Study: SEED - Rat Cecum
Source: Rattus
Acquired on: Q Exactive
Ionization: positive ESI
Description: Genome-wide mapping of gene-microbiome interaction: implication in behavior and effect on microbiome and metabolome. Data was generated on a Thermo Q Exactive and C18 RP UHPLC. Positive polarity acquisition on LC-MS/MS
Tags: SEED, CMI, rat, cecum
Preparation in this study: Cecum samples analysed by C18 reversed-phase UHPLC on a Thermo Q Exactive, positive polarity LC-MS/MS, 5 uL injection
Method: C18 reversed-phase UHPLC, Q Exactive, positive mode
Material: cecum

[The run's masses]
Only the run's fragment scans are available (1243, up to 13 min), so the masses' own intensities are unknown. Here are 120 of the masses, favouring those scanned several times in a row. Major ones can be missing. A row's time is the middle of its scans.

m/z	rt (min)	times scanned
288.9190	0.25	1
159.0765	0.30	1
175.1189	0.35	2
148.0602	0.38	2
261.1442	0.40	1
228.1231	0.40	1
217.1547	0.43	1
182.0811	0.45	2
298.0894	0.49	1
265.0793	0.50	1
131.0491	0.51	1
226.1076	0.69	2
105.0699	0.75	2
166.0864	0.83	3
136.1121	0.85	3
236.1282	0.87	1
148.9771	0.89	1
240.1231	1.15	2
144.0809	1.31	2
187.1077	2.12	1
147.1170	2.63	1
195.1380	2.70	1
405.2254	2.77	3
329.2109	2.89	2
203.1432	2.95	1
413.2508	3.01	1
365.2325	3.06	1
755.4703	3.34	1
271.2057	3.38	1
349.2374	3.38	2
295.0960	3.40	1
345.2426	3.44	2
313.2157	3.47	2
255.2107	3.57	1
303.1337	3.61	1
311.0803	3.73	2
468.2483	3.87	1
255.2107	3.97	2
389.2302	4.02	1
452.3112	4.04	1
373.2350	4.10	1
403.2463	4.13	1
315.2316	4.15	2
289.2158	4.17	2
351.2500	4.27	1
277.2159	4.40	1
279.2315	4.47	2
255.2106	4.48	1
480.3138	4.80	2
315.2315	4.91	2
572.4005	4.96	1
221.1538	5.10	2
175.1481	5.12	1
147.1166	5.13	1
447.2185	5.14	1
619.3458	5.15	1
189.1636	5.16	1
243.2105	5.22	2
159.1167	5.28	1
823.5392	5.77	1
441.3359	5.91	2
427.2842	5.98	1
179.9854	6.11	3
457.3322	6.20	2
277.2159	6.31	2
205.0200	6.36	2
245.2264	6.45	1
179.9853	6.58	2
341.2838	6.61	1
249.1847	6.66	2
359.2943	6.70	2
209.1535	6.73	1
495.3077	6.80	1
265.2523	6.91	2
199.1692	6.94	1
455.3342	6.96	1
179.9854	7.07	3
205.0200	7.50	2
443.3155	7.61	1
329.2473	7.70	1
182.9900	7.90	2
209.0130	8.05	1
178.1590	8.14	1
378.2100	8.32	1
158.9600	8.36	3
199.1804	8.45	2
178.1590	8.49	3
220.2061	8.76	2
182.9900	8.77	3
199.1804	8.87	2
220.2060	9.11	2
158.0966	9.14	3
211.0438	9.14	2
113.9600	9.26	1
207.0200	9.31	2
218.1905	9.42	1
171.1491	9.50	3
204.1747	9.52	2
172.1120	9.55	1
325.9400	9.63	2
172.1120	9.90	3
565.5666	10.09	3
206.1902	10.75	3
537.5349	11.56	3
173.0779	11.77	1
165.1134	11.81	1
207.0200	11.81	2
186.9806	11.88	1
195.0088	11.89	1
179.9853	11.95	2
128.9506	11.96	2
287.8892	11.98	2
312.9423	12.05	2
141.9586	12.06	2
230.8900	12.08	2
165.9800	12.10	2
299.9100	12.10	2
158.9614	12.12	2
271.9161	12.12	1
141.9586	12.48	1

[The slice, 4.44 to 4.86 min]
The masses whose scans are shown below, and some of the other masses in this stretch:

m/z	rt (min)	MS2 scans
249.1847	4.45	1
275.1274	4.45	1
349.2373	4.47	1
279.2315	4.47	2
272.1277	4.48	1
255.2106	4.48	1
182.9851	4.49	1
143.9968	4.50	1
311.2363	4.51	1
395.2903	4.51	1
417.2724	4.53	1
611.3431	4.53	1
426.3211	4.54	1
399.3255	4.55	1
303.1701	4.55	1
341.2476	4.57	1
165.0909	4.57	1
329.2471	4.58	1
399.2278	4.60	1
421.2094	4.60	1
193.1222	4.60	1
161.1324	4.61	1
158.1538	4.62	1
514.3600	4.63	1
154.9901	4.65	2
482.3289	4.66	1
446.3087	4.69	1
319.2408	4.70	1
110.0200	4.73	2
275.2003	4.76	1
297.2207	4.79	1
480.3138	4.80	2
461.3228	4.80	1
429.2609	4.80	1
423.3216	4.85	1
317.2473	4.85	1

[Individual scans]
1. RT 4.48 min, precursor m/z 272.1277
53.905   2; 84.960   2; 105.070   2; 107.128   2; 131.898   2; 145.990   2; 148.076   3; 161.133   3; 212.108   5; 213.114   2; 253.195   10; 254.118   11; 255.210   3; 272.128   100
Ion formula C16H18NO3+; adduct and structure open.

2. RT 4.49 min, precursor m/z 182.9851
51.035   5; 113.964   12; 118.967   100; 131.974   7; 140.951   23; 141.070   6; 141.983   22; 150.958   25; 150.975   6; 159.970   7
Likely inorganic or metal-containing ion. Confidence 0.80.

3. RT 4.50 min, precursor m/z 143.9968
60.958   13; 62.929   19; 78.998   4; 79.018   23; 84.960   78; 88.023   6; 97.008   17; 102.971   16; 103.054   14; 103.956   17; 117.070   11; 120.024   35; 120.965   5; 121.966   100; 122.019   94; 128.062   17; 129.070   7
Likely inorganic or metal-containing ion. A better scan would help confirm this. Confidence 0.78.

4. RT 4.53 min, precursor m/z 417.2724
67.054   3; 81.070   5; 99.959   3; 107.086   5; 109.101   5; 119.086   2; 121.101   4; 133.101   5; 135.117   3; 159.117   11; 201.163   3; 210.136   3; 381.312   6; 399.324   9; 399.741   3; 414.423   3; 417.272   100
Ion C22H38N2NaO4+, likely [M+Na]+ of C22H38N2O4; structure open. This ion alone may not settle the call. Confidence 0.78.
Peak formulas, by exact mass: 417.272 C22H38N2NaO4+ precursor; 210.136 C11H18N2O2+•; 159.117 C12H15+; 135.117 C10H15+; 133.101 C10H13+; 121.101 C9H13+; 119.086 C9H11+; 109.101 C8H13+; 107.086 C8H11+; 81.070 C6H9+; 67.054 C5H7+

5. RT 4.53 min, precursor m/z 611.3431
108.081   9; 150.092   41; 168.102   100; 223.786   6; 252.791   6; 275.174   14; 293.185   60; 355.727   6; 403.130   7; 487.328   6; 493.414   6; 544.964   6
Ion C33H47N4O7+, likely [M+H]+ of C33H46N4O7; structure open. Confidence 0.79. Likely class: Tetrapyrroles and derivatives. A better scan would help confirm this.
Peak formulas, by exact mass: 487.328 C27H43N4O4+; 293.185 C16H25N2O3+; 275.174 C16H23N2O2+; 168.102 C9H14NO2+; 150.092 C9H12NO+; 108.081 C7H10N+

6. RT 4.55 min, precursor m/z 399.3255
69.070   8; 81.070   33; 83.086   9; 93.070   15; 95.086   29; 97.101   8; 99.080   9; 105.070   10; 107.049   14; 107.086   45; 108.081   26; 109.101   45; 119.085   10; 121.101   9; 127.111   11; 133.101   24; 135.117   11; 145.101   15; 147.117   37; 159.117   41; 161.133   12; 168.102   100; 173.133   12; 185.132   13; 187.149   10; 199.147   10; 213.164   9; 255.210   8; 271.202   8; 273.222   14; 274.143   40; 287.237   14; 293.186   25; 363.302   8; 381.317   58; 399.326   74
Ion formula C27H43O2+; adduct and structure open. Confidence 1.00.
Peak formulas, by exact mass: 399.326 C27H43O2+ precursor; 287.237 C20H31O+; 273.222 C19H29O+; 255.210 C19H27+; 213.164 C16H21+; 199.147 C15H19+; 187.149 C14H19+; 185.132 C14H17+; 173.133 C13H17+; 161.133 C12H17+; 159.117 C12H15+; 147.117 C11H15+; 145.101 C11H13+; 135.117 C10H15+; 133.101 C10H13+; 127.111 C8H15O+; 121.101 C9H13+; 119.085 C9H11+; 109.101 C8H13+; 107.086 C8H11+; 107.049 C7H7O+; 105.070 C8H9+; 99.080 C6H11O+; 97.101 C7H13+; 95.086 C7H11+; 93.070 C7H9+; 83.086 C6H11+; 81.070 C6H9+; 69.070 C5H9+

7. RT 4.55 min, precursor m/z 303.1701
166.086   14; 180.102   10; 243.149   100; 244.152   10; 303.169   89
[M+H]+ of C17H22N2O3; a weak lead is CCC1=C(C)C(=O)NC1=Cc1[nH]c(C)c(CCC(=O)O)c1C or something close to it. Confidence 0.51. Likely class: Tetrapyrroles and derivatives.
Peak formulas, by exact mass: 303.169 C17H23N2O3+ precursor; 243.149 C15H19N2O+ loss of C2H4O2; 180.102 C10H14NO2+; 166.086 C9H12NO2+
Possible structures for C17H22N2O3 [M+H]+ (probability): 29% CCC1=C(C)C(=O)NC1=Cc1[nH]c(C)c(CCC(=O)O)c1C; 5% CCC1=C(CC)C(=Cc2[nH]cc(CCC(=O)O)c2C)NC1=O; 4% CCC1=C(C)C(=O)NC1=Cc1cc(C)c(CCCC(=O)O)[nH]1; 62% none of these

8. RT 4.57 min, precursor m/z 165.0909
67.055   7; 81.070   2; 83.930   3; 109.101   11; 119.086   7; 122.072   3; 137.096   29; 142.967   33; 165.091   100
Ion formula C10H13O2+; adduct and structure open. A better scan would help confirm this. Confidence 0.98.
Peak formulas, by exact mass: 165.091 C10H13O2+ precursor; 137.096 C9H13O+ loss of CO; 119.086 C9H11+ loss of CH2O2; 109.101 C8H13+ loss of C2O2; 81.070 C6H9+ loss of C4H4O2; 67.055 C5H7+ loss of C5H6O2

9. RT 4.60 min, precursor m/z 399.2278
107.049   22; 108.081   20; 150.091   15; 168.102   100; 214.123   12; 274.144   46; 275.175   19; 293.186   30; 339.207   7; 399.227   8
Ion C23H31N2O4+, likely [M+H]+ of C23H30N2O4; structure open. Confidence 0.83.
Peak formulas, by exact mass: 399.227 C23H31N2O4+ precursor; 339.207 C21H27N2O2+ loss of C2H4O2; 293.186 C16H25N2O3+; 275.175 C16H23N2O2+; 274.144 C16H20NO3+; 214.123 C14H16NO+; 168.102 C9H14NO2+; 150.091 C9H12NO+; 108.081 C7H10N+; 107.049 C7H7O+

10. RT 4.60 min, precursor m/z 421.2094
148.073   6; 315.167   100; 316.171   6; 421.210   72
Comes out with scan 9, and the two masses fit one molecule, C23H30N2O4, as [M+H]+ there and [M+Na]+ here. The ion is then C23H30N2NaO4+.
Peak formulas, by exact mass: 421.210 C23H30N2NaO4+ precursor; 315.167 C16H24N2NaO3+; 148.073 C7H11NNaO+

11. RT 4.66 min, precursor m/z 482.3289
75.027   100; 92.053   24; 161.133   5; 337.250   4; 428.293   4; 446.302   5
[M+H]+ of C27H47NO4S; a weak lead is CSCCNC(=O)CCC(C)C1CCC2C3C(O)C(O)C4CC(O)CCC4(C)C3CCC12C or something close to it. Confidence 0.52.
Peak formulas, by exact mass: 161.133 C12H17+; 92.053 C3H10NS+; 75.027 C3H7S+
Possible structures for C27H47NO4S [M+H]+ (probability): 41% CSCCNC(=O)CCC(C)C1CCC2C3C(O)C(O)C4CC(O)CCC4(C)C3CCC12C; 23% CSCCNC(=O)CCC(C)C1CCC2C3C(O)CC4CC(O)CCC4(C)C3CC(O)C12C; 36% none of these

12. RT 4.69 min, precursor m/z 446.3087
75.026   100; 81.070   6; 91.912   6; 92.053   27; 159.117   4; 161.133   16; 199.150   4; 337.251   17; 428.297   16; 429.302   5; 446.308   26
Appears at about the same time as scan 11, and the two masses fit one molecule, C27H47NO4S, as [M+H]+ there and [M+H-2H2O]+ here. That would make the ion C27H44NO2S+.
Peak formulas, by exact mass: 446.308 C27H44NO2S+ precursor; 428.297 C27H42NOS+ loss of H2O; 161.133 C12H17+; 159.117 C12H15+; 92.053 C3H10NS+; 81.070 C6H9+; 75.026 C3H7S+
Possible structures for C27H45NO3S [M+H-H2O]+ (probability): 14% CSCCNC(=O)CCC(C)C1CCC2C3C(=O)CC4CC(O)CCC4(C)C3CCC12C (in silico); 86% none of these

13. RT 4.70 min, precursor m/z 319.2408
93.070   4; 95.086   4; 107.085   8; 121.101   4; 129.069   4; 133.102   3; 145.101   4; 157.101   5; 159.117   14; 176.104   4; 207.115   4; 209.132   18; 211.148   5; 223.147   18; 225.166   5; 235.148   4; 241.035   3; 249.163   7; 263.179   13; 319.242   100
Best ion formula, uncertain: C24H31+. Confidence 0.77.
Peak formulas, by exact mass: 319.242 C24H31+ precursor; 263.179 C20H23+ loss of C4H8; 249.163 C19H21+ loss of C5H10; 235.148 C18H19+ loss of C6H12; 223.147 C17H19+ loss of C7H12; 211.148 C16H19+; 209.132 C16H17+; 159.117 C12H15+; 157.101 C12H13+; 145.101 C11H13+; 129.069 C10H9+; 121.101 C9H13+; 107.085 C8H11+; 95.086 C7H11+; 93.070 C7H9+

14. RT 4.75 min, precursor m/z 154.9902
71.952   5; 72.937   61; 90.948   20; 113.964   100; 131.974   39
Likely inorganic or metal-containing ion. Confidence 0.80.

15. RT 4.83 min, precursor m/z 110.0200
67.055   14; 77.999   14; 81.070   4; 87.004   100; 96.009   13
Likely inorganic or metal-containing ion. A better scan would help confirm this. Confidence 0.90.

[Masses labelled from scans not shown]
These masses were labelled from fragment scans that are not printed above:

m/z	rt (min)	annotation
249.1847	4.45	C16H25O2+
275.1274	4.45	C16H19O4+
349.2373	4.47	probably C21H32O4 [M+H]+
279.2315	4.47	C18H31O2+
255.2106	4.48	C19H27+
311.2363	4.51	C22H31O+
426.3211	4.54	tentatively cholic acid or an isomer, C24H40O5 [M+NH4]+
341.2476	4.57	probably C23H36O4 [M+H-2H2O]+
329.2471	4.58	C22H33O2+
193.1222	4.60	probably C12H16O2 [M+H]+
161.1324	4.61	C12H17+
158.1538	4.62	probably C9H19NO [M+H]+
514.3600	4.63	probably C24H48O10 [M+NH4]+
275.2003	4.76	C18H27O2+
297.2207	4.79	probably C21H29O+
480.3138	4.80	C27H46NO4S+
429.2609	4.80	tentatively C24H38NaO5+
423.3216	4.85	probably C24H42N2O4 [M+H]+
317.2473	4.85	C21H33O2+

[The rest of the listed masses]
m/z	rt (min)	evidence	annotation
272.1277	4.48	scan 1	probably C16H18NO3+
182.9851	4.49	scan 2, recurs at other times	probably an inorganic or metal-containing ion (perhaps background, or a peak's tail)
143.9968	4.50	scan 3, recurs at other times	probably an inorganic or metal-containing ion (perhaps background, or a peak's tail)
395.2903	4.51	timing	probably [M+H]+ of the molecule that gives 417.2724 (C22H38N2O4)
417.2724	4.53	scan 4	probably C22H38N2O4 [M+Na]+
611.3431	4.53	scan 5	probably C33H46N4O7 [M+H]+
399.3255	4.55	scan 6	C27H43O2+
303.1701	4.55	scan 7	tentatively CCC1=C(C)C(=O)NC1=Cc1[nH]c(C)c(CCC(=O)O)c1C or an isomer, C17H22N2O3 [M+H]+
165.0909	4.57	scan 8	probably C10H13O2+
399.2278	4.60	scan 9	probably C23H30N2O4 [M+H]+
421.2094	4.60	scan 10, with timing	probably [M+Na]+ of the molecule that gives 399.2278 (C23H30N2O4)
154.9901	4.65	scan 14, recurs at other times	probably an inorganic or metal-containing ion (perhaps background, or a peak's tail)
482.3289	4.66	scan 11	tentatively CSCCNC(=O)CCC(C)C1CCC2C3C(O)C(O)C4CC(O)CCC4(C)C3CCC12C or an isomer, C27H47NO4S [M+H]+
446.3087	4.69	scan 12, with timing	probably [M+H-2H2O]+ of the molecule that gives 482.3289 (C27H47NO4S)
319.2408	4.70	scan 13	tentatively C24H31+
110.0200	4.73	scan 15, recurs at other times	probably an inorganic or metal-containing ion (perhaps background, or a peak's tail)
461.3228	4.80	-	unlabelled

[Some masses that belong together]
- At 4.53 min, 2 masses probably come from one molecule, C22H38N2O4: 417.2724 [M+Na]+ and 395.2903 [M+H]+.
- At 4.60 min, 2 masses probably come from one molecule, C23H30N2O4: 399.2278 [M+H]+ and 421.2094 [M+Na]+.
- At 4.66 min, 2 masses probably come from one molecule, tentatively CSCCNC(=O)CCC(C)C1CCC2C3C(O)C(O)C4CC(O)CCC4(C)C3CCC12C or an isomer (C27H47NO4S): 482.3289 [M+H]+ and 446.3087 [M+H-2H2O]+.